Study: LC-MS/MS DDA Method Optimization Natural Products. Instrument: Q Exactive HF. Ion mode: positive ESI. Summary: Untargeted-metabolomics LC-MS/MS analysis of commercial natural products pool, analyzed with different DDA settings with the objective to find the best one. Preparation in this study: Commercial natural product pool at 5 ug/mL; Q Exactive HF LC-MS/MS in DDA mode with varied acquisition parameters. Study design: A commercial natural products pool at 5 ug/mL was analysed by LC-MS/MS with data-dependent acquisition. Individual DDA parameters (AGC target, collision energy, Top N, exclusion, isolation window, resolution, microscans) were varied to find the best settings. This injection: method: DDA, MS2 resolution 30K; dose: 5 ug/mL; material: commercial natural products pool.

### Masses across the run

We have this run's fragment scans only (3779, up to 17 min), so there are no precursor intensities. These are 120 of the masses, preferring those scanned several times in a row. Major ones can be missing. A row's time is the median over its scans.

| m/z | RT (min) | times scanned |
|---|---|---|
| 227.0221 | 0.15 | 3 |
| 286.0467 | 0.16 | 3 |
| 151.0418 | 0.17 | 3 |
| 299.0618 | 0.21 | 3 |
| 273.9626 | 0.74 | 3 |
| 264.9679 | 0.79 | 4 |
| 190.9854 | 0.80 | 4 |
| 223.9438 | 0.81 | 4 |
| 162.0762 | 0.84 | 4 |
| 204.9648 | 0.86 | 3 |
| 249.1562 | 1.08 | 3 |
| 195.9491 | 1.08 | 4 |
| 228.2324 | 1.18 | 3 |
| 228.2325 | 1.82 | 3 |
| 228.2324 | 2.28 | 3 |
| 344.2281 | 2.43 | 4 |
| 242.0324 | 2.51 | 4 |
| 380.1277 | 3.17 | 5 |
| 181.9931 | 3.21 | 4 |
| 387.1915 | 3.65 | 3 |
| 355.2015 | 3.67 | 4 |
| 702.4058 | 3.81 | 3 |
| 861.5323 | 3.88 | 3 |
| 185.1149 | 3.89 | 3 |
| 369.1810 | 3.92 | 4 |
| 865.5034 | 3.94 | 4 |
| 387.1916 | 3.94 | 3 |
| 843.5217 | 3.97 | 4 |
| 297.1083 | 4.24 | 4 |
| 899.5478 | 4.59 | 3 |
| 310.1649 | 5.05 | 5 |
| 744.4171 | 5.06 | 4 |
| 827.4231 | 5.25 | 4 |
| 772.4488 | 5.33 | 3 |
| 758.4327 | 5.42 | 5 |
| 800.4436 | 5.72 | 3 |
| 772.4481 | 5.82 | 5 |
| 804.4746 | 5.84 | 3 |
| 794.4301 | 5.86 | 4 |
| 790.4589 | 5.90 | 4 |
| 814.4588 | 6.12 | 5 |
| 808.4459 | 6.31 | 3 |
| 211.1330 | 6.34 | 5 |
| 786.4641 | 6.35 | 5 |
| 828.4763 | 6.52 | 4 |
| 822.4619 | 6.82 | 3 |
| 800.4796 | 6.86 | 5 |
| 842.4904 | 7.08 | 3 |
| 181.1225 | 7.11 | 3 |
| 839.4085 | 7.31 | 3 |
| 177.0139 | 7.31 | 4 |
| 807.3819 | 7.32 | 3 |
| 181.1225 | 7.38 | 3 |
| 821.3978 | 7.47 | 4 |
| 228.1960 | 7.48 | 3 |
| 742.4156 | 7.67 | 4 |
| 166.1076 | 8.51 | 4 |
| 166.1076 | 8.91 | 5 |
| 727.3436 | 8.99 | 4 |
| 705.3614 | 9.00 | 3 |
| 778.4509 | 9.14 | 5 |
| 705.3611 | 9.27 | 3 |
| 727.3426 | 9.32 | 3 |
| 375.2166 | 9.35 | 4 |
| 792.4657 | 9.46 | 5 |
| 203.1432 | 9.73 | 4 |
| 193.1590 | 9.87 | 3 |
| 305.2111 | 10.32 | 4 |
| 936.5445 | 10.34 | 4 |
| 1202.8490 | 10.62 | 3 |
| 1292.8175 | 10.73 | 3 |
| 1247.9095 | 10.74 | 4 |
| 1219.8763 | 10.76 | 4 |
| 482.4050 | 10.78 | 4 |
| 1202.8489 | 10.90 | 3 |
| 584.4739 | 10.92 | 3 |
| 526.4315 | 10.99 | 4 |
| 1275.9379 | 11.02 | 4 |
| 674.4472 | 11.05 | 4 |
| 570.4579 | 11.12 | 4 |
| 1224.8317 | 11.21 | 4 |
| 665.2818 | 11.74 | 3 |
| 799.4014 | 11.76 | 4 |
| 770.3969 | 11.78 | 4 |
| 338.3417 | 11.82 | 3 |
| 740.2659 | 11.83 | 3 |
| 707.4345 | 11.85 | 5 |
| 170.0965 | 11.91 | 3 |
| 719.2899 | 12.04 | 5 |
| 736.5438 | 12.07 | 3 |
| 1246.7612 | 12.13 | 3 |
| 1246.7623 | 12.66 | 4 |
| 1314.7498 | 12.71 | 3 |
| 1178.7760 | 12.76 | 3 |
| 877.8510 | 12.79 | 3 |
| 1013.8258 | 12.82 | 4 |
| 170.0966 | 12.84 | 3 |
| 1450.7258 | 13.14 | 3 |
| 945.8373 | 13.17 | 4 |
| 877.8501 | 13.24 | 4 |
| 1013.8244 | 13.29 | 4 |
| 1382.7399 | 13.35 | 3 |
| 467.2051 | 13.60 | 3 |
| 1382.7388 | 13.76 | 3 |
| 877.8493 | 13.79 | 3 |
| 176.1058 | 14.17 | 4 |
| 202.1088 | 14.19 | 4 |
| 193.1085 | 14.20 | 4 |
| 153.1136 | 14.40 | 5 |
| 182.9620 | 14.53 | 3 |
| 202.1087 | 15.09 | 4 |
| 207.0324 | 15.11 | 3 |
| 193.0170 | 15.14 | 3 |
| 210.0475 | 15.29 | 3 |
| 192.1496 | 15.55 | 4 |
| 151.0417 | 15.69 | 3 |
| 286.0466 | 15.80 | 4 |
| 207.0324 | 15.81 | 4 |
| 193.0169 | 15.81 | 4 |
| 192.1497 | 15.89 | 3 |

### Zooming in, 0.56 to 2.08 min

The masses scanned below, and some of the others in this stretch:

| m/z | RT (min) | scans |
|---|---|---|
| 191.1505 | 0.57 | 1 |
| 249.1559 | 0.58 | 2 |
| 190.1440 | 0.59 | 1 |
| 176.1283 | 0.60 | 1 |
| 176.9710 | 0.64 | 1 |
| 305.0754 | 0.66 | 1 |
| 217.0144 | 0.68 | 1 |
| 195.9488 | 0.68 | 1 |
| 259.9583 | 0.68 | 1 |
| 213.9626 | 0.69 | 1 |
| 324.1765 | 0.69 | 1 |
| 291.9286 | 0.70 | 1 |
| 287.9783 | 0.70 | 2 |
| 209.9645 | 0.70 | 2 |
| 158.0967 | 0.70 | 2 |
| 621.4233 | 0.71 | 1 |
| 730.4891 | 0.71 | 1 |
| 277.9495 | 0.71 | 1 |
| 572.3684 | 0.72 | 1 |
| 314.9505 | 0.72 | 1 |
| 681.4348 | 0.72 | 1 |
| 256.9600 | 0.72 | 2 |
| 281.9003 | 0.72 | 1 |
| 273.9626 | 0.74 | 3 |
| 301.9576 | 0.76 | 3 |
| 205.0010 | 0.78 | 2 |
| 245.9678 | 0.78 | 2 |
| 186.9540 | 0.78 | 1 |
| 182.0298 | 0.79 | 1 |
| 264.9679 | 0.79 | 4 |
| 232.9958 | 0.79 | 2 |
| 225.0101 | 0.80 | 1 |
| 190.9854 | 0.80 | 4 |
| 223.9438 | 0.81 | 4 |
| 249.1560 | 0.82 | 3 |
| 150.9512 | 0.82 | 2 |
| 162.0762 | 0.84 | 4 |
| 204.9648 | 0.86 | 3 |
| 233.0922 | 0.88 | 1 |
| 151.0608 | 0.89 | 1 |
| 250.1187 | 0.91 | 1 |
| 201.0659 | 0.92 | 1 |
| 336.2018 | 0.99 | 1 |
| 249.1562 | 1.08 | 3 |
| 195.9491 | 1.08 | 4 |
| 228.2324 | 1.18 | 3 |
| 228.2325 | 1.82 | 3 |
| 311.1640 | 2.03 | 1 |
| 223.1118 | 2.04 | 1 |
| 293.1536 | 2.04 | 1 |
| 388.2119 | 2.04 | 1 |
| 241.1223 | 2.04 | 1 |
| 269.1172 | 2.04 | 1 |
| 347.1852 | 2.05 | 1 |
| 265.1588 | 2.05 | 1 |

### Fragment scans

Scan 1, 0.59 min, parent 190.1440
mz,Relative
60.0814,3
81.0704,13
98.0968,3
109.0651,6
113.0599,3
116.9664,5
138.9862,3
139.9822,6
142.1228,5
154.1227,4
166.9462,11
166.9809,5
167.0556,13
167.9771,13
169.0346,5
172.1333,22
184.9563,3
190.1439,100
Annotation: C9H20NO3+; most likely C9H19NO3 as [M+H]+. No structure assigned.

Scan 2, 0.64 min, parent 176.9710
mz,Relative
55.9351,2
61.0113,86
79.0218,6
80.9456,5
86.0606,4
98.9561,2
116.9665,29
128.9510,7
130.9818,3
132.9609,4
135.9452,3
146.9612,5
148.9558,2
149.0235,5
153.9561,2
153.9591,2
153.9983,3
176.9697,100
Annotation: Reads as inorganic or metal-containing ion. Confidence 0.80.

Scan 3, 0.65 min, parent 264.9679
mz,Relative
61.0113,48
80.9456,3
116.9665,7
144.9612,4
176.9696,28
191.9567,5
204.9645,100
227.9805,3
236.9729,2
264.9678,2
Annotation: Reads as inorganic or metal-containing ion. Confidence 0.80.

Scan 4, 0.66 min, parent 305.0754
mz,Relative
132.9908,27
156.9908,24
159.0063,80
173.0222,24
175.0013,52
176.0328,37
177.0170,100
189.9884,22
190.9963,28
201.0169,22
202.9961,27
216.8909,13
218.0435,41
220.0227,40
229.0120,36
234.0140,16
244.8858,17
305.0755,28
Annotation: Neutral losses: C5H7NO3 to 176.0328.

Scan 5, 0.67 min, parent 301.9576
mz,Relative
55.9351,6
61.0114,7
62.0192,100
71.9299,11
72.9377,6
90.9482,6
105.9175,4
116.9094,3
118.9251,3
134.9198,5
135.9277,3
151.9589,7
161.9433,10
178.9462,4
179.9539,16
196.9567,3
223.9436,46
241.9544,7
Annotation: Reads as inorganic or metal-containing ion. Confidence 0.80.

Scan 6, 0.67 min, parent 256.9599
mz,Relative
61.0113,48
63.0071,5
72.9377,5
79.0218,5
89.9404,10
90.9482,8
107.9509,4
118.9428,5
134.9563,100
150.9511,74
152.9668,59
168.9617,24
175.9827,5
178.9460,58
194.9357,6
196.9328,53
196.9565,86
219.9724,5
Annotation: Reads as inorganic or metal-containing ion. Confidence 0.80.

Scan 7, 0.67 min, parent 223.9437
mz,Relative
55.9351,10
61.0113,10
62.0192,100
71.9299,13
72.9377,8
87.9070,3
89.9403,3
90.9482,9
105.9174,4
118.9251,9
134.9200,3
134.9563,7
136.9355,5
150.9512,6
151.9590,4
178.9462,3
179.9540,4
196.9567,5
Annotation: Reads as inorganic or metal-containing ion. Confidence 0.80.

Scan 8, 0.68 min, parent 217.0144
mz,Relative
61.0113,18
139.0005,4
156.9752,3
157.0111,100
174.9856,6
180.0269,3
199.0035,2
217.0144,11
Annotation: Ion formula probably C6H10NaO5S+. The call may need more than this one scan. Confidence 0.67.
Assigned peaks: 217.0144: C6H10NaO5S+ (precursor); 157.0111: C4H6NaO5+ loss of C2H4S; 139.0005: C4H4NaO4+ loss of C2H6OS; 61.0113: C2H5S+

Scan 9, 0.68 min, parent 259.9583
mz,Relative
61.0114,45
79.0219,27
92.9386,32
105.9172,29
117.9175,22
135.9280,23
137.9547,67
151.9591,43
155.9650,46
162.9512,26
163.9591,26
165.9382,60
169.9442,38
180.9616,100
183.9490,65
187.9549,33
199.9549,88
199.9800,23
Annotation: Reads as inorganic or metal-containing ion. Confidence 0.65.

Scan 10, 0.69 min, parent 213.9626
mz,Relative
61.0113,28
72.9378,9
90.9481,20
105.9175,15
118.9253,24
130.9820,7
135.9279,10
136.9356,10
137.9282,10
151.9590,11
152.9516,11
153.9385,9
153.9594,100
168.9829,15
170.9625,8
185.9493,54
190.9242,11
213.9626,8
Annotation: Reads as inorganic or metal-containing ion. Confidence 0.80.

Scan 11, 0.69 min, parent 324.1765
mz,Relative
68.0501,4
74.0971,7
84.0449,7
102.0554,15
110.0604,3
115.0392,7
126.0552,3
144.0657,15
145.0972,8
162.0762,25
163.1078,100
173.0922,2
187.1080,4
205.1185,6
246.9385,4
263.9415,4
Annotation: C12H26N3O7+; most likely C12H25N3O7 as [M+H]+. No structure assigned. Confidence 0.99. Class: Organooxygen compounds.
Assigned peaks: 205.1185: C8H17N2O4+; 187.1080: C8H15N2O3+; 163.1078: C6H15N2O3+; 162.0762: C6H12NO4+; 145.0972: C6H13N2O2+; 144.0657: C6H10NO3+; 115.0392: C5H7O3+; 102.0554: C4H8NO2+; 84.0449: C4H6NO+; 74.0971: C4H12N+; 68.0501: C4H6N+
Chance of each structure for C12H25N3O7 [M+H]+: 4-O-(6-Amino-6-deoxy-glucopyranosyl)-2-deoxy-streptamine, NCC1OC(OC2C(N)CC(N)C(O)C2O)C(O)C(O)C1O, p=0.27; Paromamine, NC1CC(N)C(OC2OC(CO)C(O)C(O)C2N)C(O)C1O, p=0.21; Tobramycin, fragment AB or degraded, NC1CC(N)C(OC2OC(CO)C(O)C(N)C2O)C(O)C1O, p=0.10; not listed, p=0.42

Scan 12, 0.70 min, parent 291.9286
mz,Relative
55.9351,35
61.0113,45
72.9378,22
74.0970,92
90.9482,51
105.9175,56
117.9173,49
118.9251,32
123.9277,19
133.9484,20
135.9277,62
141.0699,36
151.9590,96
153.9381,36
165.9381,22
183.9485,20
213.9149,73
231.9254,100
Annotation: Reads as inorganic or metal-containing ion. Confidence 0.80.

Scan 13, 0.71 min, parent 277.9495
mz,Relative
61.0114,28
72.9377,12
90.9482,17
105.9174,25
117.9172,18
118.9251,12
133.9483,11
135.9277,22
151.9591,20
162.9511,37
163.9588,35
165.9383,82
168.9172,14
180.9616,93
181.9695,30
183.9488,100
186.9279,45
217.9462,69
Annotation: Reads as inorganic or metal-containing ion. Confidence 0.80.

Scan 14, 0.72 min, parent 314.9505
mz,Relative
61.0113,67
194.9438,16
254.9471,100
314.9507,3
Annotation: Reads as inorganic or metal-containing ion. Confidence 0.80.

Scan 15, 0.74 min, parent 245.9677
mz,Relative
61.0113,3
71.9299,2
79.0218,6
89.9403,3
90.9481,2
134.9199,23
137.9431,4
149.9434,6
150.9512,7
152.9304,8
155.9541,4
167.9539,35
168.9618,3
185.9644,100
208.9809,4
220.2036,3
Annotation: Reads as inorganic or metal-containing ion. Confidence 0.80.

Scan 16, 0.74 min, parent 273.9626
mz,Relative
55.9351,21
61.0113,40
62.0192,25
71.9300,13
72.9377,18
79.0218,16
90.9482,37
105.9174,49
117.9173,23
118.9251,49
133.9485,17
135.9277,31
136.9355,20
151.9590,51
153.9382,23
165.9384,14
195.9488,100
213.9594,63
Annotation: Reads as inorganic or metal-containing ion. Confidence 0.80.

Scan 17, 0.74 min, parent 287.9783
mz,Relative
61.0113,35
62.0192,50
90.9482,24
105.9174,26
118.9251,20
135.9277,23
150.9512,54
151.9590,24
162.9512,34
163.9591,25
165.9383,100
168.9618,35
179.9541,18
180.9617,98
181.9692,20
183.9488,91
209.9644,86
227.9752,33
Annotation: Reads as inorganic or metal-containing ion. Confidence 0.80.

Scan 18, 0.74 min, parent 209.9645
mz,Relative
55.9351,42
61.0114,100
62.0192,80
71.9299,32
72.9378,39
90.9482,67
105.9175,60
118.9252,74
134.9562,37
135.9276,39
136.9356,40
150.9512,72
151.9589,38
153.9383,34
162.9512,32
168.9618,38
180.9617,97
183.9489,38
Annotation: Reads as inorganic or metal-containing ion. Confidence 0.80.

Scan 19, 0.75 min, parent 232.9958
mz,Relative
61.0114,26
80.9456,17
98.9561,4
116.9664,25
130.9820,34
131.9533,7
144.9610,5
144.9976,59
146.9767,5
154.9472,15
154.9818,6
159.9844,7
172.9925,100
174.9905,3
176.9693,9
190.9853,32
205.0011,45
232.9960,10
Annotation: Reads as inorganic or metal-containing ion. A better scan would help confirm this. Confidence 0.78.

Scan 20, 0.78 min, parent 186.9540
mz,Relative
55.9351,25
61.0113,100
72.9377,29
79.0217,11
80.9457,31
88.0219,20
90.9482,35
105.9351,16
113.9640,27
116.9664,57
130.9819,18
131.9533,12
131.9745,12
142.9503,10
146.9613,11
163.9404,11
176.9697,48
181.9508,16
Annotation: Reads as inorganic or metal-containing ion. Confidence 0.80.

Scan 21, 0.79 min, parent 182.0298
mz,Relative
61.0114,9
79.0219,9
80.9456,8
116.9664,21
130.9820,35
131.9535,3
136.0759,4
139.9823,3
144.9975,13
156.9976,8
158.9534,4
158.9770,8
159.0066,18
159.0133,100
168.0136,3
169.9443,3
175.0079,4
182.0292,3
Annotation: Reads as inorganic or metal-containing ion. A better scan would help confirm this. Confidence 0.76.

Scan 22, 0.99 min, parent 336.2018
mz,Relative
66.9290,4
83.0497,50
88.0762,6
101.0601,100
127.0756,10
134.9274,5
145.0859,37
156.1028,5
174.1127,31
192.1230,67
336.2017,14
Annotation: Ion formula probably C15H30NO7+. Confidence 0.80.
Assigned peaks: 336.2017: C15H30NO7+ (precursor); 192.1230: C8H18NO4+; 174.1127: C8H16NO3+; 156.1028: C8H14NO2+; 145.0859: C7H13O3+; 127.0756: C7H11O2+; 101.0601: C5H9O2+; 88.0762: C4H10NO+; 83.0497: C5H7O+

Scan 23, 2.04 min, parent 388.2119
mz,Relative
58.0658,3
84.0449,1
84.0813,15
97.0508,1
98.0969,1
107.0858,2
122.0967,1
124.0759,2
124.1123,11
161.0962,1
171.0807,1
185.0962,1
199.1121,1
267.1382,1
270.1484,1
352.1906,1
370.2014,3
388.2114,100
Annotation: Composition C22H30NO5+; not identified further. Confidence 0.99.
Assigned peaks: 388.2114: C22H30NO5+ (precursor); 370.2014: C22H28NO4+ loss of H2O; 352.1906: C22H26NO3+ loss of 2 H2O; 270.1484: C17H20NO2+; 267.1382: C18H19O2+; 199.1121: C14H15O+; 185.0962: C13H13O+; 171.0807: C12H11O+; 161.0962: C11H13O+; 124.1123: C8H14N+; 124.0759: C7H10NO+; 122.0967: C8H12N+; 107.0858: C8H11+; 98.0969: C6H12N+; 84.0813: C5H10N+; 84.0449: C4H6NO+; 58.0658: C3H8N+

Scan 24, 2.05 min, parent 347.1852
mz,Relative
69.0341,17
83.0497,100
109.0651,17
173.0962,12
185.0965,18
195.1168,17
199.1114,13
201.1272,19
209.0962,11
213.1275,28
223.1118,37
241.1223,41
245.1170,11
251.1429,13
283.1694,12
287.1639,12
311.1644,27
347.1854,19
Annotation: Composition C20H27O5+; not identified further. Confidence 1.00.
Assigned peaks: 347.1854: C20H27O5+ (precursor); 311.1644: C20H23O3+ loss of 2 H2O; 287.1639: C18H23O3+ loss of C2H4O2; 283.1694: C19H23O2+ loss of CH2O2 + H2O; 251.1429: C18H19O+; 245.1170: C15H17O3+; 241.1223: C16H17O2+; 213.1275: C15H17O+; 201.1272: C14H17O+; 199.1114: C14H15O+; 195.1168: C15H15+; 185.0965: C13H13O+; 173.0962: C12H13O+; 109.0651: C7H9O+; 83.0497: C5H7O+; 69.0341: C4H5O+

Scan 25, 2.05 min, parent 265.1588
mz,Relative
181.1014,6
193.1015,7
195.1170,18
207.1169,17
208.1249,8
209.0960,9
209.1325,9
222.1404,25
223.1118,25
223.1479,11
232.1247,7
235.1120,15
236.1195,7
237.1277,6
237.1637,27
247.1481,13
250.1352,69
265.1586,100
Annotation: Composition C19H21O+; not identified further. Confidence 1.00.
Assigned peaks: 265.1586: C19H21O+ (precursor); 250.1352: C18H18O+•; 247.1481: C19H19+ loss of H2O; 237.1637: C18H21+ loss of CO; 237.1277: C17H17O+ loss of C2H4; 235.1120: C17H15O+ loss of C2H6; 232.1247: C18H16+•; 223.1479: C17H19+ loss of C2H2O; 223.1118: C16H15O+ loss of C3H6; 222.1404: C17H18+•; 209.1325: C16H17+ loss of C3H4O; 209.0960: C15H13O+ loss of C4H8; 208.1249: C16H16+•; 207.1169: C16H15+ loss of C3H6O; 195.1170: C15H15+ loss of C4H6O; 193.1015: C15H13+ loss of C4H8O; 181.1014: C14H13+ loss of C5H8O

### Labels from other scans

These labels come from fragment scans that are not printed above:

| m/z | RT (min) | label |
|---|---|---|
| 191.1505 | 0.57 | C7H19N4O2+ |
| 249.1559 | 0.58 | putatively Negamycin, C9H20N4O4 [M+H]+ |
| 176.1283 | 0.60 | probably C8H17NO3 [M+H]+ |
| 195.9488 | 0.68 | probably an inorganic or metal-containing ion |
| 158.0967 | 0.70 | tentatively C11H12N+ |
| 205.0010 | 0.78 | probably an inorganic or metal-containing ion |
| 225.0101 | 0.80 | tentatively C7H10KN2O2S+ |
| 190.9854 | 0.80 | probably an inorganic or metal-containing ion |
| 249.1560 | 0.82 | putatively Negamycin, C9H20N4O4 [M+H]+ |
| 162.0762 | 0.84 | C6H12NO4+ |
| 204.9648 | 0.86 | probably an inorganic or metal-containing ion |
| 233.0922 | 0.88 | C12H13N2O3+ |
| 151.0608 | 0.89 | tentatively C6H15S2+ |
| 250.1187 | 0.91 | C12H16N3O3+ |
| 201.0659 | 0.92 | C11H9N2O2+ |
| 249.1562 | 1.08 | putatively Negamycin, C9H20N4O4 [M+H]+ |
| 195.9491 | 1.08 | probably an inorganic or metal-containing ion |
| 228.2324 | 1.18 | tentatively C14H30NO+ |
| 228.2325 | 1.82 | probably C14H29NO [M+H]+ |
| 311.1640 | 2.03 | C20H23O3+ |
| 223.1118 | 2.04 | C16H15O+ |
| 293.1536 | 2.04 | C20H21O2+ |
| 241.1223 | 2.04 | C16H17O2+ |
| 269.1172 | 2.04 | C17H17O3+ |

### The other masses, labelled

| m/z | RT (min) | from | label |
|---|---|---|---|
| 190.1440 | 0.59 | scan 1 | probably C9H19NO3 [M+H]+ |
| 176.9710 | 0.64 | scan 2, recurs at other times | probably an inorganic or metal-containing ion (perhaps background, or a peak's tail) |
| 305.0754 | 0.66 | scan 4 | unknown |
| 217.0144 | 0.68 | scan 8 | tentatively C6H10NaO5S+ |
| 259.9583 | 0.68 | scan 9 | probably an inorganic or metal-containing ion |
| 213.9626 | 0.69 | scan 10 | probably an inorganic or metal-containing ion |
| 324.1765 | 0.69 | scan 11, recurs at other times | probably C12H25N3O7 [M+H]+ (perhaps background, or a peak's tail) |
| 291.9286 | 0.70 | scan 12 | probably an inorganic or metal-containing ion |
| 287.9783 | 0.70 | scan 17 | probably an inorganic or metal-containing ion |
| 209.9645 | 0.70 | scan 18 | probably an inorganic or metal-containing ion |
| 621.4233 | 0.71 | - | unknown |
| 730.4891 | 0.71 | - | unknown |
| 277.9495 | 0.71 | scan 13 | probably an inorganic or metal-containing ion |
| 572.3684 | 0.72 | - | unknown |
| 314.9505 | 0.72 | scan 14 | probably an inorganic or metal-containing ion |
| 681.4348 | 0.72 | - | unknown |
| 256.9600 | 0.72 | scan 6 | probably an inorganic or metal-containing ion |
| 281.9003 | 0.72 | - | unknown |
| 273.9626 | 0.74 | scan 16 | probably an inorganic or metal-containing ion |
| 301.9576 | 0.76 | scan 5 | probably an inorganic or metal-containing ion |
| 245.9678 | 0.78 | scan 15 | probably an inorganic or metal-containing ion |
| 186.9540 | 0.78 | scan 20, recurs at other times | probably an inorganic or metal-containing ion (perhaps background, or a peak's tail) |
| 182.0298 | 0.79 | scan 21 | probably an inorganic or metal-containing ion |
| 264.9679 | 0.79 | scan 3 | probably an inorganic or metal-containing ion |
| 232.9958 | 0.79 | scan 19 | probably an inorganic or metal-containing ion |
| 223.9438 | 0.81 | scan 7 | probably an inorganic or metal-containing ion |
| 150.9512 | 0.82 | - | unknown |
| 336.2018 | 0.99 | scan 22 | tentatively C15H30NO7+ |
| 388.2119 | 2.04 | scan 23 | C22H30NO5+ |
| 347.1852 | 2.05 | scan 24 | C20H27O5+ |
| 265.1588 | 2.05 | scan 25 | C19H21O+ |